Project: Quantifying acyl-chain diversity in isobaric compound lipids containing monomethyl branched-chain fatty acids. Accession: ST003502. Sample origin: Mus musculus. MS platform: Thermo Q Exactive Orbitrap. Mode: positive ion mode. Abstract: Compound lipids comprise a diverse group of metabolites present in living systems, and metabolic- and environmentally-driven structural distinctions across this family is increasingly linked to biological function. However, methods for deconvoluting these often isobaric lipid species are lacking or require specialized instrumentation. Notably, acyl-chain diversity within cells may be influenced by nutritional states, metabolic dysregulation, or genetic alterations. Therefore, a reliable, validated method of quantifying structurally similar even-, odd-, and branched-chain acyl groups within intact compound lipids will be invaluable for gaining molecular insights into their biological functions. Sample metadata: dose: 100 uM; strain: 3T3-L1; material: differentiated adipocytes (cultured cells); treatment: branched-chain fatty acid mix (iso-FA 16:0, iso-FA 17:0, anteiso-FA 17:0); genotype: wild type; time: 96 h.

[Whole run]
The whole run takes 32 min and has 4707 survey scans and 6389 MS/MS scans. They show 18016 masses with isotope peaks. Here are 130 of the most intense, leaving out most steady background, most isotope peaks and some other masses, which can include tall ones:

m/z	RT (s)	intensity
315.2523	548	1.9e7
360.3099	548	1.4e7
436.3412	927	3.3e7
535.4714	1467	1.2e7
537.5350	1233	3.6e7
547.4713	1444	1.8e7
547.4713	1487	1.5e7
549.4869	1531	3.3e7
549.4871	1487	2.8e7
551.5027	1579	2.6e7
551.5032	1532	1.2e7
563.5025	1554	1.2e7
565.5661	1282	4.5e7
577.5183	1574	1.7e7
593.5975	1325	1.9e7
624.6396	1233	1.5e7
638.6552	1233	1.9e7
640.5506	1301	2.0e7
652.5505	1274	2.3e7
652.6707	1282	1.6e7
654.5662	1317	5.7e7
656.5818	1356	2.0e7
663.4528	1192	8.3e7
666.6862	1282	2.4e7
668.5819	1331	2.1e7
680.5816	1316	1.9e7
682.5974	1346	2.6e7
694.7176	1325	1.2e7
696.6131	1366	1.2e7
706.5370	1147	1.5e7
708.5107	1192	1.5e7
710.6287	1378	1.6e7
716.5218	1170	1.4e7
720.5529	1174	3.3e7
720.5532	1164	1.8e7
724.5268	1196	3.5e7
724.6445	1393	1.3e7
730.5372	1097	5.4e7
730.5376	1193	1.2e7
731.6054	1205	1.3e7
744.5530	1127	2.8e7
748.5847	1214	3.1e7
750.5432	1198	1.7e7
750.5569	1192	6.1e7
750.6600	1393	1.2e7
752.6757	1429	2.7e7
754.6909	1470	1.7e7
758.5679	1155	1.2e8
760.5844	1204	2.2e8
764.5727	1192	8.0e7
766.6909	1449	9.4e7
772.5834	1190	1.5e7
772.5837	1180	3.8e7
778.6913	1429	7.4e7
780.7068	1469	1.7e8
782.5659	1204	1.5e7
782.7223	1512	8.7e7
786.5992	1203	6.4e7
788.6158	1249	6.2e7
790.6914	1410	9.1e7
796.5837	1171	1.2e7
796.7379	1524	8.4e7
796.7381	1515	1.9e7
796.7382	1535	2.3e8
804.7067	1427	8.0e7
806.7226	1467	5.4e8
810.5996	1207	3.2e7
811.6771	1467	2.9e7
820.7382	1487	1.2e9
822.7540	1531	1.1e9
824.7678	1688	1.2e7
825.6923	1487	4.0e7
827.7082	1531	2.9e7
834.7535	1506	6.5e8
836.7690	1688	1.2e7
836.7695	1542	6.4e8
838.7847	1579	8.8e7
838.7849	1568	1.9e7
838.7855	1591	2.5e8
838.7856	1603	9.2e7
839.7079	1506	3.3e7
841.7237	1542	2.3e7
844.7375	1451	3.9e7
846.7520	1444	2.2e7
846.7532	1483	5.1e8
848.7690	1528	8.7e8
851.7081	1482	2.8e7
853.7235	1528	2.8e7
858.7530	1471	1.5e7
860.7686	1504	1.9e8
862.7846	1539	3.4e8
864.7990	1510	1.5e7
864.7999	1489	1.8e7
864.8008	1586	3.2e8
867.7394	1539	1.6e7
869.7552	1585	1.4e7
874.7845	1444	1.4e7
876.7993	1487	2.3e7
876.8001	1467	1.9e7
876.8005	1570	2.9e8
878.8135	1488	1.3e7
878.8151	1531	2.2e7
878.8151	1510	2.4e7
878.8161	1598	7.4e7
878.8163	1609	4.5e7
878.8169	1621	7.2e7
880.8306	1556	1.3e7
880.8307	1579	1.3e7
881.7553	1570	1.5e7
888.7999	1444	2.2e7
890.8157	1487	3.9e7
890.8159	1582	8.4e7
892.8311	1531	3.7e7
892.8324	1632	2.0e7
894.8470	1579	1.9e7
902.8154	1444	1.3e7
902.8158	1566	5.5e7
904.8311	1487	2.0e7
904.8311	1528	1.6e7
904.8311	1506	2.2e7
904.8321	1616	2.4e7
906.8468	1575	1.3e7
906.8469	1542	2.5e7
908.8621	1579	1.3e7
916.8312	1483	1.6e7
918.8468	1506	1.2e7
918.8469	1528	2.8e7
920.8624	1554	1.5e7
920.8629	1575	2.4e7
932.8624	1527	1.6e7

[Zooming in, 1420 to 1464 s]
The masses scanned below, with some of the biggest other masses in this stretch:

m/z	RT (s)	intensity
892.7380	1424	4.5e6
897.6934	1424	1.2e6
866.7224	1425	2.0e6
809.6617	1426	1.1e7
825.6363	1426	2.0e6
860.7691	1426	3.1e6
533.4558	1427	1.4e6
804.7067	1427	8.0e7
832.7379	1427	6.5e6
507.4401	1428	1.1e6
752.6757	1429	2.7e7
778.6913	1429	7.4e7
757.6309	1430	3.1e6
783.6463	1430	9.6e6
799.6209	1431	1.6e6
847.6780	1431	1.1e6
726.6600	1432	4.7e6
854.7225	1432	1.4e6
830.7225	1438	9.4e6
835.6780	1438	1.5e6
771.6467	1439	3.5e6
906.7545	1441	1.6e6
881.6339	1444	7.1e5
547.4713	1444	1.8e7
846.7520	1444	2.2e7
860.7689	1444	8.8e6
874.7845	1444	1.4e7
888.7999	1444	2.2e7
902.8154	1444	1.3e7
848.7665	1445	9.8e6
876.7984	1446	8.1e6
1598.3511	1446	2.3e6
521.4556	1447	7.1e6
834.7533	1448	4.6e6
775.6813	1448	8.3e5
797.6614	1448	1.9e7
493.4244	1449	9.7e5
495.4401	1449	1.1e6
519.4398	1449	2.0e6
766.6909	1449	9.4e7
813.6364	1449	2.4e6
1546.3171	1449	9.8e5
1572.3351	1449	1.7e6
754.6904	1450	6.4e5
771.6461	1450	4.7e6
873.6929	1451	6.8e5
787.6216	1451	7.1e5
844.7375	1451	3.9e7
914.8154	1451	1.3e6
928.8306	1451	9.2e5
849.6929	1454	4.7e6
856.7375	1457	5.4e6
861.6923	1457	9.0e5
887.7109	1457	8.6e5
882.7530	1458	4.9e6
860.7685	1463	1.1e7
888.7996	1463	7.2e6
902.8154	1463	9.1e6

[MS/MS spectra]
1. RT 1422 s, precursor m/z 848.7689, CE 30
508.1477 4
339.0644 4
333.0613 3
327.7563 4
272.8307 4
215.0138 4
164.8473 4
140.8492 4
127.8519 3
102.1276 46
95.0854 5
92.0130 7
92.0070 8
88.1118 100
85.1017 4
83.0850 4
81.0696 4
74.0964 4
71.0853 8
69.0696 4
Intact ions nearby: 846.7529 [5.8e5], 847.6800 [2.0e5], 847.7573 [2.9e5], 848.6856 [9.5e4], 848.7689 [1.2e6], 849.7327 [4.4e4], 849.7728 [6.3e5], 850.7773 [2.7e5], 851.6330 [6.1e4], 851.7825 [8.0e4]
The ion is C53H102NO6+. Estimated probability 0.96. Likely class: Glycerolipids.
Peak assignments:
  69.0696: C5H9+
  71.0853: C5H11+
  81.0696: C6H9+
  83.0850: C6H11+
  95.0854: C7H11+

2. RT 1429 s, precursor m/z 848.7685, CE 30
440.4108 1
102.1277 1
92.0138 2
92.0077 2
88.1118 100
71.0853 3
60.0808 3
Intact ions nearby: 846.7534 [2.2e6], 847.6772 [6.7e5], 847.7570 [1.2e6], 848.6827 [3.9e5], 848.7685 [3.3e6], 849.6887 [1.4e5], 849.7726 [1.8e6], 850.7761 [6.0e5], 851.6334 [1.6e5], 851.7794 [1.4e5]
The ion is C53H102NO6+. Estimated probability 0.95.

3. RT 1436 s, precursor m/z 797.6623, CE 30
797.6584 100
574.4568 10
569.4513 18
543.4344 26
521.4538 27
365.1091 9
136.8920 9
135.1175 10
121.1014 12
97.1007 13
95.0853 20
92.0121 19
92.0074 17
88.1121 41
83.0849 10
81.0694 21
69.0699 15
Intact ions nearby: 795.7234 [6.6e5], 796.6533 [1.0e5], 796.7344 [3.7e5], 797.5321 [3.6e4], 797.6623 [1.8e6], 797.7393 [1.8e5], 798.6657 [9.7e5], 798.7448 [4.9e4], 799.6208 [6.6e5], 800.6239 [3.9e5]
The ion is C49H90NaO6+. A better scan would help confirm this. Estimated probability 0.97.
Peak assignments:
  69.0699: C5H9+
  81.0694: C6H9+
  83.0849: C6H11+
  95.0853: C7H11+
  97.1007: C7H13+
  121.1014: C9H13+
  569.4513: C35H62NaO4+
  797.6584: precursor

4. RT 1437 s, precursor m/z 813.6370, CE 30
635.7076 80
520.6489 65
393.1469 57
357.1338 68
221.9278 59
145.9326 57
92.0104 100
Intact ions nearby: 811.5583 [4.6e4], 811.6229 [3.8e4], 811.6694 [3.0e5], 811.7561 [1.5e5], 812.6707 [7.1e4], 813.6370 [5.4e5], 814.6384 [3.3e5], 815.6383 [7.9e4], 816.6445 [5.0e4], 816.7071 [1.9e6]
Comes out with scan 3, and the two masses fit one molecule, C49H90O6, as [M+Na]+ there and [M+K]+ here. That would make the ion C49H90KO6+.

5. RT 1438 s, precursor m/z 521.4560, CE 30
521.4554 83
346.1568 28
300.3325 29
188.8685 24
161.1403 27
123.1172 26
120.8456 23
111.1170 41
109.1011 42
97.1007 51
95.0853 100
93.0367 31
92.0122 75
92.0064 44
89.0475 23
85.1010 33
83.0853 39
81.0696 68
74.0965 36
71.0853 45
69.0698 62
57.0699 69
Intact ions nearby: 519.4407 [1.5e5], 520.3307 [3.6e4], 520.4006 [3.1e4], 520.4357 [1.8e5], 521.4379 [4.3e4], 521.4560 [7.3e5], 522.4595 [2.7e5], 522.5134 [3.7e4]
Elutes with scan 3, whose fragments include this mass, so it may be a piece broken off in the ion source. From this scan alone: Low-mass fragments fit 111.1170 C8H15+, 109.1011 C8H13+, 97.1007 C7H13+, 95.0853 C7H11+, 85.1010 C6H13+, 83.0853 C6H11+, 81.0696 C6H9+, 74.0965 C4H12N+, 71.0853 C5H11+, 69.0698 C5H9+, 57.0699 C4H9+.

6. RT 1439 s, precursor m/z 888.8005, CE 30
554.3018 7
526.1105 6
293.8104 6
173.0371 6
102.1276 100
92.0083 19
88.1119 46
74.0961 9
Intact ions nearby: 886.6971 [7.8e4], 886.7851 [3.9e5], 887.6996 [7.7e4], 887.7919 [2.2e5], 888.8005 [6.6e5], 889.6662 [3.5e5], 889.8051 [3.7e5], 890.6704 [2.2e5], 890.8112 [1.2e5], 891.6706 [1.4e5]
Best ion formula, uncertain: C56H106NO6+. Estimated probability 0.87.

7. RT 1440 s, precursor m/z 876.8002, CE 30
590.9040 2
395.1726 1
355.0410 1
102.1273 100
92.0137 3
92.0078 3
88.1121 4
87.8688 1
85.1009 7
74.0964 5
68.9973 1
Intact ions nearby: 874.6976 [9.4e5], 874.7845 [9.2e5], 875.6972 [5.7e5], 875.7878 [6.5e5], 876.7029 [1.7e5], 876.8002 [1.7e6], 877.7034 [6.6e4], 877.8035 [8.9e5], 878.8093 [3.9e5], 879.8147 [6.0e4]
Best ion formula, uncertain: C55H106NO6+. Estimated probability 0.85. Likely class: Glycerolipids.
Peak assignments:
  85.1009: C6H13+

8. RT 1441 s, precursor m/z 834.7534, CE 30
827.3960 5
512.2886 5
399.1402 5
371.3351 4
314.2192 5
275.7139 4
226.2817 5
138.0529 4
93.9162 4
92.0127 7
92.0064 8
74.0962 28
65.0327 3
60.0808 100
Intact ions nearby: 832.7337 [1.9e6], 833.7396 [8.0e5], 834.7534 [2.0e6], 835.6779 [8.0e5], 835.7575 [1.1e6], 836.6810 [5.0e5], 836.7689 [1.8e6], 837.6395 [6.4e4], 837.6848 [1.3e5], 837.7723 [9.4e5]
Best ion formula, uncertain: C52H100NO6+. A better scan would help confirm this. Estimated probability 0.82.

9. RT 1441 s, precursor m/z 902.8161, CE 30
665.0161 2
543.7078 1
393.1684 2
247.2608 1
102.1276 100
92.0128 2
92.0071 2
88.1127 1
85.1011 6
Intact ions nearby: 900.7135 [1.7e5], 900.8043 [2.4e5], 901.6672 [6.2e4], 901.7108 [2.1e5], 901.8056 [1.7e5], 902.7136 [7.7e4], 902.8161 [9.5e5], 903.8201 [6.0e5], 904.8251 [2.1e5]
The ion is C57H108NO6+. Estimated probability 0.98.
Peak assignments:
  85.1011: C6H13+

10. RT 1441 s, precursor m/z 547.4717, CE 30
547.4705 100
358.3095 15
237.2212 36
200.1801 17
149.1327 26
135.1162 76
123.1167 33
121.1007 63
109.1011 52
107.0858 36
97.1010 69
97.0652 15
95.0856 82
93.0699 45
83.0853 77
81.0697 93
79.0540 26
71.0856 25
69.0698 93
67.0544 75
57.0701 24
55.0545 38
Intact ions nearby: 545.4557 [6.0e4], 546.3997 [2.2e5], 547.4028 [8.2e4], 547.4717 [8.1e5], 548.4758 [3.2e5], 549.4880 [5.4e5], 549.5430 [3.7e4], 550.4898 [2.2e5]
The ion is C35H63O4+. Estimated probability 0.99. Likely class: Glycerolipids.
Peak assignments:
  55.0545: C4H7+
  57.0701: C4H9+
  67.0544: C5H7+
  69.0698: C5H9+
  71.0856: C5H11+
  79.0540: C6H7+
  81.0697: C6H9+
  83.0853: C6H11+
  93.0699: C7H9+
  95.0856: C7H11+
  97.0652: C6H9O+
  97.1010: C7H13+
  107.0858: C8H11+
  109.1011: C8H13+
  121.1007: C9H13+
  123.1167: C9H15+
  135.1162: C10H15+
  149.1327: C11H17+
  237.2212: C16H29O+
  547.4705: precursor

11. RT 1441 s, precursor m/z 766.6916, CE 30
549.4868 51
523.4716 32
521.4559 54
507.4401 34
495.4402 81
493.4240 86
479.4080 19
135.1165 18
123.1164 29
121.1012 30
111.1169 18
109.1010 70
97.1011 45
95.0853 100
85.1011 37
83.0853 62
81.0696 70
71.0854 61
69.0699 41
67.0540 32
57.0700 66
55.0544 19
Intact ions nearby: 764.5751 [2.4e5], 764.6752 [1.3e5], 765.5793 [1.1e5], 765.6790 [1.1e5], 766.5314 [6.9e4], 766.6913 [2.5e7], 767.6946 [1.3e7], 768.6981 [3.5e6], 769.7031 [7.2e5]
triacylglycerol; TG 44:1; C47H88O6; [M+NH4]+. Sum composition; the individual chains are not resolved.
Peak assignments:
  55.0544: C4H7+
  57.0700: C4H9+
  67.0540: C5H7+
  69.0699: C5H9+
  71.0854: C5H11+
  81.0696: C6H9+
  83.0853: C6H11+
  85.1011: C6H13+
  95.0853: C7H11+
  97.1011: C7H13+
  109.1010: C8H13+
  111.1169: C8H15+
  121.1012: C9H13+
  123.1164: C9H15+
  135.1165: C10H15+
  479.4080: C30H55O4+
  493.4240: C31H57O4+
  495.4402: C31H59O4+
  507.4401: C32H59O4+
  521.4559: C33H61O4+
  523.4716: C33H63O4+
  549.4868: C35H65O4+

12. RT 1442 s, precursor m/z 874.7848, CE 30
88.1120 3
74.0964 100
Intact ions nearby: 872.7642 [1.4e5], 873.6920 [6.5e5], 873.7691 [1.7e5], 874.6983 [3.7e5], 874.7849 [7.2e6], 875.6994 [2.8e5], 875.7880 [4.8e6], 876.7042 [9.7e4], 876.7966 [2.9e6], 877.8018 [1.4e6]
Best ion formula, uncertain: C55H104NO6+. Estimated probability 0.83.

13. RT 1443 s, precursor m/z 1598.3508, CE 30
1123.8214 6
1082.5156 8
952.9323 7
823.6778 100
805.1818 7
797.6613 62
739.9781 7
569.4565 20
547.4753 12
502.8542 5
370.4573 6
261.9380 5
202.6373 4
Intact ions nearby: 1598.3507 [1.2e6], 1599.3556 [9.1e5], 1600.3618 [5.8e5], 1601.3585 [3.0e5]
Best ion formula, uncertain: C102H181O12+. This ion alone may not settle the call. Much of the strong signal is not assigned to this ion.

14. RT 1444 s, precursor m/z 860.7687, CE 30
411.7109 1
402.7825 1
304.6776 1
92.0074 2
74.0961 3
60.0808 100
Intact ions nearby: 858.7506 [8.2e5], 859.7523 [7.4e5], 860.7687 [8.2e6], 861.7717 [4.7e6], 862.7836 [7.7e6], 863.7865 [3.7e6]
Best ion formula, uncertain: C54H102NO6+. Estimated probability 0.81.

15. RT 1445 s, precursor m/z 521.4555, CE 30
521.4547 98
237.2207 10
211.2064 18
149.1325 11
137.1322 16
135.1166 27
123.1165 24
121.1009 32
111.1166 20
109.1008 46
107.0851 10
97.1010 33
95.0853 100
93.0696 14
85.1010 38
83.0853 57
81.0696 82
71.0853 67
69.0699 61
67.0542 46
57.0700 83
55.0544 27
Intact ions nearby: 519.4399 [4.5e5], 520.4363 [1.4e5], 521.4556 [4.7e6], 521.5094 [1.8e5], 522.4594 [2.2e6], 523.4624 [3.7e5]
Appears at about the same time as scan 11, whose fragments include this mass, so it may be a piece formed before the scan. Going by this scan only: The ion is C33H61O4+. Estimated probability 0.99.
Peak assignments:
  55.0544: C4H7+
  57.0700: C4H9+
  67.0542: C5H7+
  69.0699: C5H9+
  71.0853: C5H11+
  81.0696: C6H9+
  83.0853: C6H11+
  85.1010: C6H13+
  93.0696: C7H9+
  95.0853: C7H11+
  97.1010: C7H13+
  107.0851: C8H11+
  109.1008: C8H13+
  111.1166: C8H15+
  121.1009: C9H13+
  123.1165: C9H15+
  135.1166: C10H15+
  137.1322: C10H17+
  149.1325: C11H17+
  237.2207: C16H29O+
  521.4547: precursor

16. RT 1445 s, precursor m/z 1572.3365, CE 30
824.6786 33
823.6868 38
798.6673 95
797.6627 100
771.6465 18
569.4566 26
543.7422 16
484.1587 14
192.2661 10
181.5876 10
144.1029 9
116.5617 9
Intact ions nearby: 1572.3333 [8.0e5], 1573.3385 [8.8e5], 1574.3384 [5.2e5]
Appears at about the same time as scan 3, and together they fit one molecule, C49H90O6, as [M+Na]+ there and [2M+Na]+ here. So this ion is probably C98H180NaO12+.

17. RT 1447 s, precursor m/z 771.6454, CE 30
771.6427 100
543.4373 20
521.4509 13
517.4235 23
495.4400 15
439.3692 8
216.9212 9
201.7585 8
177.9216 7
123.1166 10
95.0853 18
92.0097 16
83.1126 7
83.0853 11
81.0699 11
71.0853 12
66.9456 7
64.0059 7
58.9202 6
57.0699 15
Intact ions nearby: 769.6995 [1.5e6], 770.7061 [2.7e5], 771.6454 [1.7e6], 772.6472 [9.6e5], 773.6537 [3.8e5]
Comes out with scan 11, and together they fit one molecule, C47H88O6, as [M+NH4]+ there and [M+Na]+ here. So this ion is probably C47H88NaO6+.
Peak assignments:
  57.0699: C4H9+
  71.0853: C5H11+
  81.0699: C6H9+
  83.0853: C6H11+
  95.0853: C7H11+
  123.1166: C9H15+
  495.4400: C31H59O4+
  517.4235: C33H57O4+
  543.4373: C33H60NaO4+
  771.6427: precursor

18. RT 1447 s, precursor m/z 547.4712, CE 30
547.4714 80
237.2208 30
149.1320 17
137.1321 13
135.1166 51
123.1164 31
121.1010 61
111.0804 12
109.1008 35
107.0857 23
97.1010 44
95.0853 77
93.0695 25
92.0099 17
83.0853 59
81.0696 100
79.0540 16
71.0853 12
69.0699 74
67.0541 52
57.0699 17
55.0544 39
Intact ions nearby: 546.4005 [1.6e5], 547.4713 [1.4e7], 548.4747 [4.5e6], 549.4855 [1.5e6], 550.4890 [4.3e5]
The ion is C35H63O4+. Estimated probability 0.99. Likely class: Glycerolipids.
Peak assignments:
  55.0544: C4H7+
  57.0699: C4H9+
  67.0541: C5H7+
  69.0699: C5H9+
  71.0853: C5H11+
  79.0540: C6H7+
  81.0696: C6H9+
  83.0853: C6H11+
  93.0695: C7H9+
  95.0853: C7H11+
  97.1010: C7H13+
  107.0857: C8H11+
  109.1008: C8H13+
  111.0804: C7H11O+
  121.1010: C9H13+
  123.1164: C9H15+
  135.1166: C10H15+
  137.1321: C10H17+
  149.1320: C11H17+
  237.2208: C16H29O+
  547.4714: precursor

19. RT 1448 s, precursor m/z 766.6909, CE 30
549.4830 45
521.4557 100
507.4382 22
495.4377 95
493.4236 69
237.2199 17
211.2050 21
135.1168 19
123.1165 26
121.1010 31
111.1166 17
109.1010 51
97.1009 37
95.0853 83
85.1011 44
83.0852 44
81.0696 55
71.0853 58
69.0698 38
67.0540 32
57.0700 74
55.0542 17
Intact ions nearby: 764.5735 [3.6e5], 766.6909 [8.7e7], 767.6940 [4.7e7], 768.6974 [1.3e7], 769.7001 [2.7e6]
Lipid: TG 44:1 (C47H88O6, [M+NH4]+). Only the total of carbons and double bonds is known.
Peak assignments:
  55.0542: C4H7+
  57.0700: C4H9+
  67.0540: C5H7+
  69.0698: C5H9+
  71.0853: C5H11+
  81.0696: C6H9+
  83.0852: C6H11+
  85.1011: C6H13+
  95.0853: C7H11+
  97.1009: C7H13+
  109.1010: C8H13+
  111.1166: C8H15+
  121.1010: C9H13+
  123.1165: C9H15+
  135.1168: C10H15+
  211.2050: C14H27O+
  237.2199: C16H29O+
  493.4236: C31H57O4+
  507.4382: C32H59O4+
  521.4557: C33H61O4+

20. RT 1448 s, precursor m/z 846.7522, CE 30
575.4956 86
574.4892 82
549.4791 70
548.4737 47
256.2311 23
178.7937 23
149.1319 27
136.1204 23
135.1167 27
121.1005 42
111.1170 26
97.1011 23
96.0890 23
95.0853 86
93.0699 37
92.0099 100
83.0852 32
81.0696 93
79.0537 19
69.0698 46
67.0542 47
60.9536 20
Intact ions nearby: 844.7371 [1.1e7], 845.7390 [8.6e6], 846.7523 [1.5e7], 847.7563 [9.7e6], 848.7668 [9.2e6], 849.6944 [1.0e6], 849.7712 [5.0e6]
Best ion formula, uncertain: C53H100NO6+.
Peak assignments:
  67.0542: C5H7+
  69.0698: C5H9+
  79.0537: C6H7+
  81.0696: C6H9+
  83.0852: C6H11+
  93.0699: C7H9+
  95.0853: C7H11+
  97.1011: C7H13+
  111.1170: C8H15+
  121.1005: C9H13+
  135.1167: C10H15+
  149.1319: C11H17+

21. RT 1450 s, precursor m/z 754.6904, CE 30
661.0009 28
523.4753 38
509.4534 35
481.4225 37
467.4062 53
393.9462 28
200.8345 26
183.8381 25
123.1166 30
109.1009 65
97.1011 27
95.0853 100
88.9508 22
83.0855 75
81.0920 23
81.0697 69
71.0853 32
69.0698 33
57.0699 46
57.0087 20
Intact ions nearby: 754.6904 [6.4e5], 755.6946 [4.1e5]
Best ion formula, uncertain: C46H92NO6+.
Peak assignments:
  57.0699: C4H9+
  69.0698: C5H9+
  71.0853: C5H11+
  81.0697: C6H9+
  83.0855: C6H11+
  95.0853: C7H11+
  97.1011: C7H13+
  109.1009: C8H13+
  123.1166: C9H15+

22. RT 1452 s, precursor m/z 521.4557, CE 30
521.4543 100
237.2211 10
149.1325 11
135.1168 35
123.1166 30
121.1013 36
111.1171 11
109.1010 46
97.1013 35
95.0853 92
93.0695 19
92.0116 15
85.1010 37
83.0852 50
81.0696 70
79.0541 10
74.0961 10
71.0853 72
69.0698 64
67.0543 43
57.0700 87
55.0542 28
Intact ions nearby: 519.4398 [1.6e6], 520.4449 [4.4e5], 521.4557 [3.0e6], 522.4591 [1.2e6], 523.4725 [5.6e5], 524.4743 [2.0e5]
Elutes with scan 11, whose fragments include this mass, so it may be a piece broken off in the ion source. Without that clue: The ion is C33H61O4+. Estimated probability 0.99.
Peak assignments:
  55.0542: C4H7+
  57.0700: C4H9+
  67.0543: C5H7+
  69.0698: C5H9+
  71.0853: C5H11+
  79.0541: C6H7+
  81.0696: C6H9+
  83.0852: C6H11+
  85.1010: C6H13+
  93.0695: C7H9+
  95.0853: C7H11+
  97.1013: C7H13+
  109.1010: C8H13+
  111.1171: C8H15+
  121.1013: C9H13+
  123.1166: C9H15+
  135.1168: C10H15+
  149.1325: C11H17+
  237.2211: C16H29O+
  521.4543: precursor

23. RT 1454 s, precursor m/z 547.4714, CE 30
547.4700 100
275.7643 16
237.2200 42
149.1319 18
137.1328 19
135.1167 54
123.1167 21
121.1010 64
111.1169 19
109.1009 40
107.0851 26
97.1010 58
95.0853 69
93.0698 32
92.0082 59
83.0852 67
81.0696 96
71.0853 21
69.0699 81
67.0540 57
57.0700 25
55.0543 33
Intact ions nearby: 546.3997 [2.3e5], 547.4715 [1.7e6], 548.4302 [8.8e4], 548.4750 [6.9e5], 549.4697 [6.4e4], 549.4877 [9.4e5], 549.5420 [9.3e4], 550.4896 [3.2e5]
The ion is C35H63O4+. Estimated probability 0.99. Likely class: Glycerolipids.
Peak assignments:
  55.0543: C4H7+
  57.0700: C4H9+
  67.0540: C5H7+
  69.0699: C5H9+
  71.0853: C5H11+
  81.0696: C6H9+
  83.0852: C6H11+
  93.0698: C7H9+
  95.0853: C7H11+
  97.1010: C7H13+
  107.0851: C8H11+
  109.1009: C8H13+
  111.1169: C8H15+
  121.1010: C9H13+
  123.1167: C9H15+
  135.1167: C10H15+
  137.1328: C10H17+
  149.1319: C11H17+
  237.2200: C16H29O+
  547.4700: precursor

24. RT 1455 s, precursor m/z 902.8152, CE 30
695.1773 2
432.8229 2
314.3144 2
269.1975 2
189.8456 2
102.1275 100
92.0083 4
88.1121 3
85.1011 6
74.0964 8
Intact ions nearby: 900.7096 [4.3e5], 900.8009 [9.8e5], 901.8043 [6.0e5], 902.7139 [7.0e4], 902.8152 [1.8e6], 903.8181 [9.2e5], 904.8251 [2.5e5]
The ion is C57H108NO6+. Estimated probability 0.98.
Peak assignments:
  85.1011: C6H13+

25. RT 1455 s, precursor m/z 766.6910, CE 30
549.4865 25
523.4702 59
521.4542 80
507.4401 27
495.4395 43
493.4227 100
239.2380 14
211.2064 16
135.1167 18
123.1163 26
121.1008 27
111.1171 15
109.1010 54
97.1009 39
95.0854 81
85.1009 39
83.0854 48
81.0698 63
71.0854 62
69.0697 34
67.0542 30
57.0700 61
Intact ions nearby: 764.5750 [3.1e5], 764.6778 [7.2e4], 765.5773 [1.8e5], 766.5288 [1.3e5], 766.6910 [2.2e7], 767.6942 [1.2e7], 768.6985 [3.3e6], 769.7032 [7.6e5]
triacylglycerol; TG 44:1; C47H88O6; [M+NH4]+. Only the total of carbons and double bonds is known.
Peak assignments:
  57.0700: C4H9+
  67.0542: C5H7+
  69.0697: C5H9+
  71.0854: C5H11+
  81.0698: C6H9+
  83.0854: C6H11+
  85.1009: C6H13+
  95.0854: C7H11+
  97.1009: C7H13+
  109.1010: C8H13+
  111.1171: C8H15+
  121.1008: C9H13+
  123.1163: C9H15+
  135.1167: C10H15+
  493.4227: C31H57O4+
  495.4395: C31H59O4+
  507.4401: C32H59O4+
  521.4542: C33H61O4+
  523.4702: C33H63O4+
  549.4865: C35H65O4+

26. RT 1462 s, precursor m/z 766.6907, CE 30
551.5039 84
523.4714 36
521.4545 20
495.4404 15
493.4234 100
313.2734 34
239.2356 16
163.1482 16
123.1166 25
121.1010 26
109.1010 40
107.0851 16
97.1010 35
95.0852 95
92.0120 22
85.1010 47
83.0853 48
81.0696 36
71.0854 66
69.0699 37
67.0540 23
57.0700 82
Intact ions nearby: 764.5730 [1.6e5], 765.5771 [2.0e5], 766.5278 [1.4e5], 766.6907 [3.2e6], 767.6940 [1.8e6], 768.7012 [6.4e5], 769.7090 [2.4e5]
Level 3: TG 44:1 | C47H88O6 | [M+NH4]+.
Peak assignments:
  57.0700: C4H9+
  67.0540: C5H7+
  69.0699: C5H9+
  71.0854: C5H11+
  81.0696: C6H9+
  83.0853: C6H11+
  85.1010: C6H13+
  95.0852: C7H11+
  97.1010: C7H13+
  107.0851: C8H11+
  109.1010: C8H13+
  121.1010: C9H13+
  123.1166: C9H15+
  163.1482: C12H19+
  239.2356: C16H31O+
  313.2734: C19H37O3+
  493.4234: C31H57O4+
  495.4404: C31H59O4+
  521.4545: C33H61O4+
  523.4714: C33H63O4+
  551.5039: C35H67O4+

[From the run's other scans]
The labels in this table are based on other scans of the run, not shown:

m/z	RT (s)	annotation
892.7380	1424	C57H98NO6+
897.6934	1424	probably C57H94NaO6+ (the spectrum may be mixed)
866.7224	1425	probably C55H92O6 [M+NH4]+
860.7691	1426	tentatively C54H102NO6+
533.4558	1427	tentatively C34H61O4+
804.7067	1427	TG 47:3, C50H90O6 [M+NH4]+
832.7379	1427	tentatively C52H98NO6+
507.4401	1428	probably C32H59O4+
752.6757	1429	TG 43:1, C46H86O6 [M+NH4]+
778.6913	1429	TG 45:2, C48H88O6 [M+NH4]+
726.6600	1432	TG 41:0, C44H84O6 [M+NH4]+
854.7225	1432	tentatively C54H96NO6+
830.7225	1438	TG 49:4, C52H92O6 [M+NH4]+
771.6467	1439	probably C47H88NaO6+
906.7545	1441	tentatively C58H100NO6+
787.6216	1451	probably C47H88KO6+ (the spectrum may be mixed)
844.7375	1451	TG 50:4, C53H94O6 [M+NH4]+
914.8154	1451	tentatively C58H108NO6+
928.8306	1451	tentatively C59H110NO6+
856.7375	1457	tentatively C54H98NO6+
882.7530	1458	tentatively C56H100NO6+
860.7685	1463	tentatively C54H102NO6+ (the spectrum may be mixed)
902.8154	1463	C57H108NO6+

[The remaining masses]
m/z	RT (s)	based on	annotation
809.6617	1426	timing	probably [M+Na]+ of the molecule that gives 804.7067 (TG 47:3)
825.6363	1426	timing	probably [M+K]+ of the molecule that gives 804.7067 (TG 47:3)
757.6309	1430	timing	probably [M+Na]+ of the molecule that gives 752.6757 (TG 43:1)
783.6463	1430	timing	probably [M+Na]+ of the molecule that gives 778.6913 (TG 45:2)
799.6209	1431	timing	probably [M+K]+ of the molecule that gives 778.6913 (TG 45:2)
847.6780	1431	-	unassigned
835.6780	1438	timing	probably [M+Na]+ of the molecule that gives 830.7225 (TG 49:4)
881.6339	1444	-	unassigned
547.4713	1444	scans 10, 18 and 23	C35H63O4+
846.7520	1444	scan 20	tentatively C53H100NO6+
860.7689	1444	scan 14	tentatively C54H102NO6+
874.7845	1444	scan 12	tentatively C55H104NO6+
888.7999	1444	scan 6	tentatively C56H106NO6+
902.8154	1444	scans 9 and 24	C57H108NO6+
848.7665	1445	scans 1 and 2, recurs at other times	C53H102NO6+ (perhaps background, or a peak's tail)
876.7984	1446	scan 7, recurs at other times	tentatively C55H106NO6+ (perhaps background, or a peak's tail)
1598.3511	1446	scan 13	tentatively C102H181O12+ (the spectrum may be mixed)
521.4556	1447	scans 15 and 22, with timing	C33H61O4+, probably an in-source fragment of the molecule that gives 766.6909 (TG 44:1)
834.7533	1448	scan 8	tentatively C52H100NO6+
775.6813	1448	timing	probably [M+H]+ of the molecule that gives 797.6614 (C49H90O6)
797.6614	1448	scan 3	probably C49H90NaO6+, which with 775.6813, 813.6364 and 1572.3351 fits [M+Na]+ of C49H90O6
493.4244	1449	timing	probably an in-source fragment of the molecule that gives 766.6909 (TG 44:1)
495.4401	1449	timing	probably an in-source fragment of the molecule that gives 766.6909 (TG 44:1)
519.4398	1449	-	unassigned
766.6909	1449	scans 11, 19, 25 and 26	TG 44:1, C47H88O6 [M+NH4]+
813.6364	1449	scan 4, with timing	probably [M+K]+ of the molecule that gives 797.6614 (C49H90O6)
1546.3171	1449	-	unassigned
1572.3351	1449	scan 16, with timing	probably [2M+Na]+ of the molecule that gives 797.6614 (C49H90O6)
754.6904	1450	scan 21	tentatively C46H92NO6+
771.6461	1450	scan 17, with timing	probably [M+Na]+ of the molecule that gives 766.6909 (TG 44:1)
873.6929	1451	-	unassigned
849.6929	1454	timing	probably [M+Na]+ of the molecule that gives 844.7375 (TG 50:4)
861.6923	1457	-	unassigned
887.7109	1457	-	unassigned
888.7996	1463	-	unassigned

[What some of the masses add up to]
- At 1427 s, 3 masses probably come from one molecule, TG 47:3 (C50H90O6): 804.7067 [M+NH4]+, 809.6617 [M+Na]+ and 825.6363 [M+K]+.
- At 1429 s, 3 masses probably come from one molecule, TG 45:2 (C48H88O6): 778.6913 [M+NH4]+, 783.6463 [M+Na]+ and 799.6209 [M+K]+.
- At 1429 s, 2 masses probably come from one molecule, TG 43:1 (C46H86O6): 752.6757 [M+NH4]+ and 757.6309 [M+Na]+.
- At 1438 s, 2 masses probably come from one molecule, TG 49:4 (C52H92O6): 830.7225 [M+NH4]+ and 835.6780 [M+Na]+.
- At 1448 s, 4 masses probably come from one molecule, C49H90O6: 797.6614 [M+Na]+, 775.6813 [M+H]+, 813.6364 [M+K]+ and 1572.3351 [2M+Na]+.
- At 1449 s, 5 masses probably come from one molecule, TG 44:1 (C47H88O6): 766.6909 [M+NH4]+, 771.6461 [M+Na]+, 493.4244 fragment, 495.4401 fragment and 521.4556 fragment.
- At 1451 s, 2 masses probably come from one molecule, TG 50:4 (C53H94O6): 844.7375 [M+NH4]+ and 849.6929 [M+Na]+.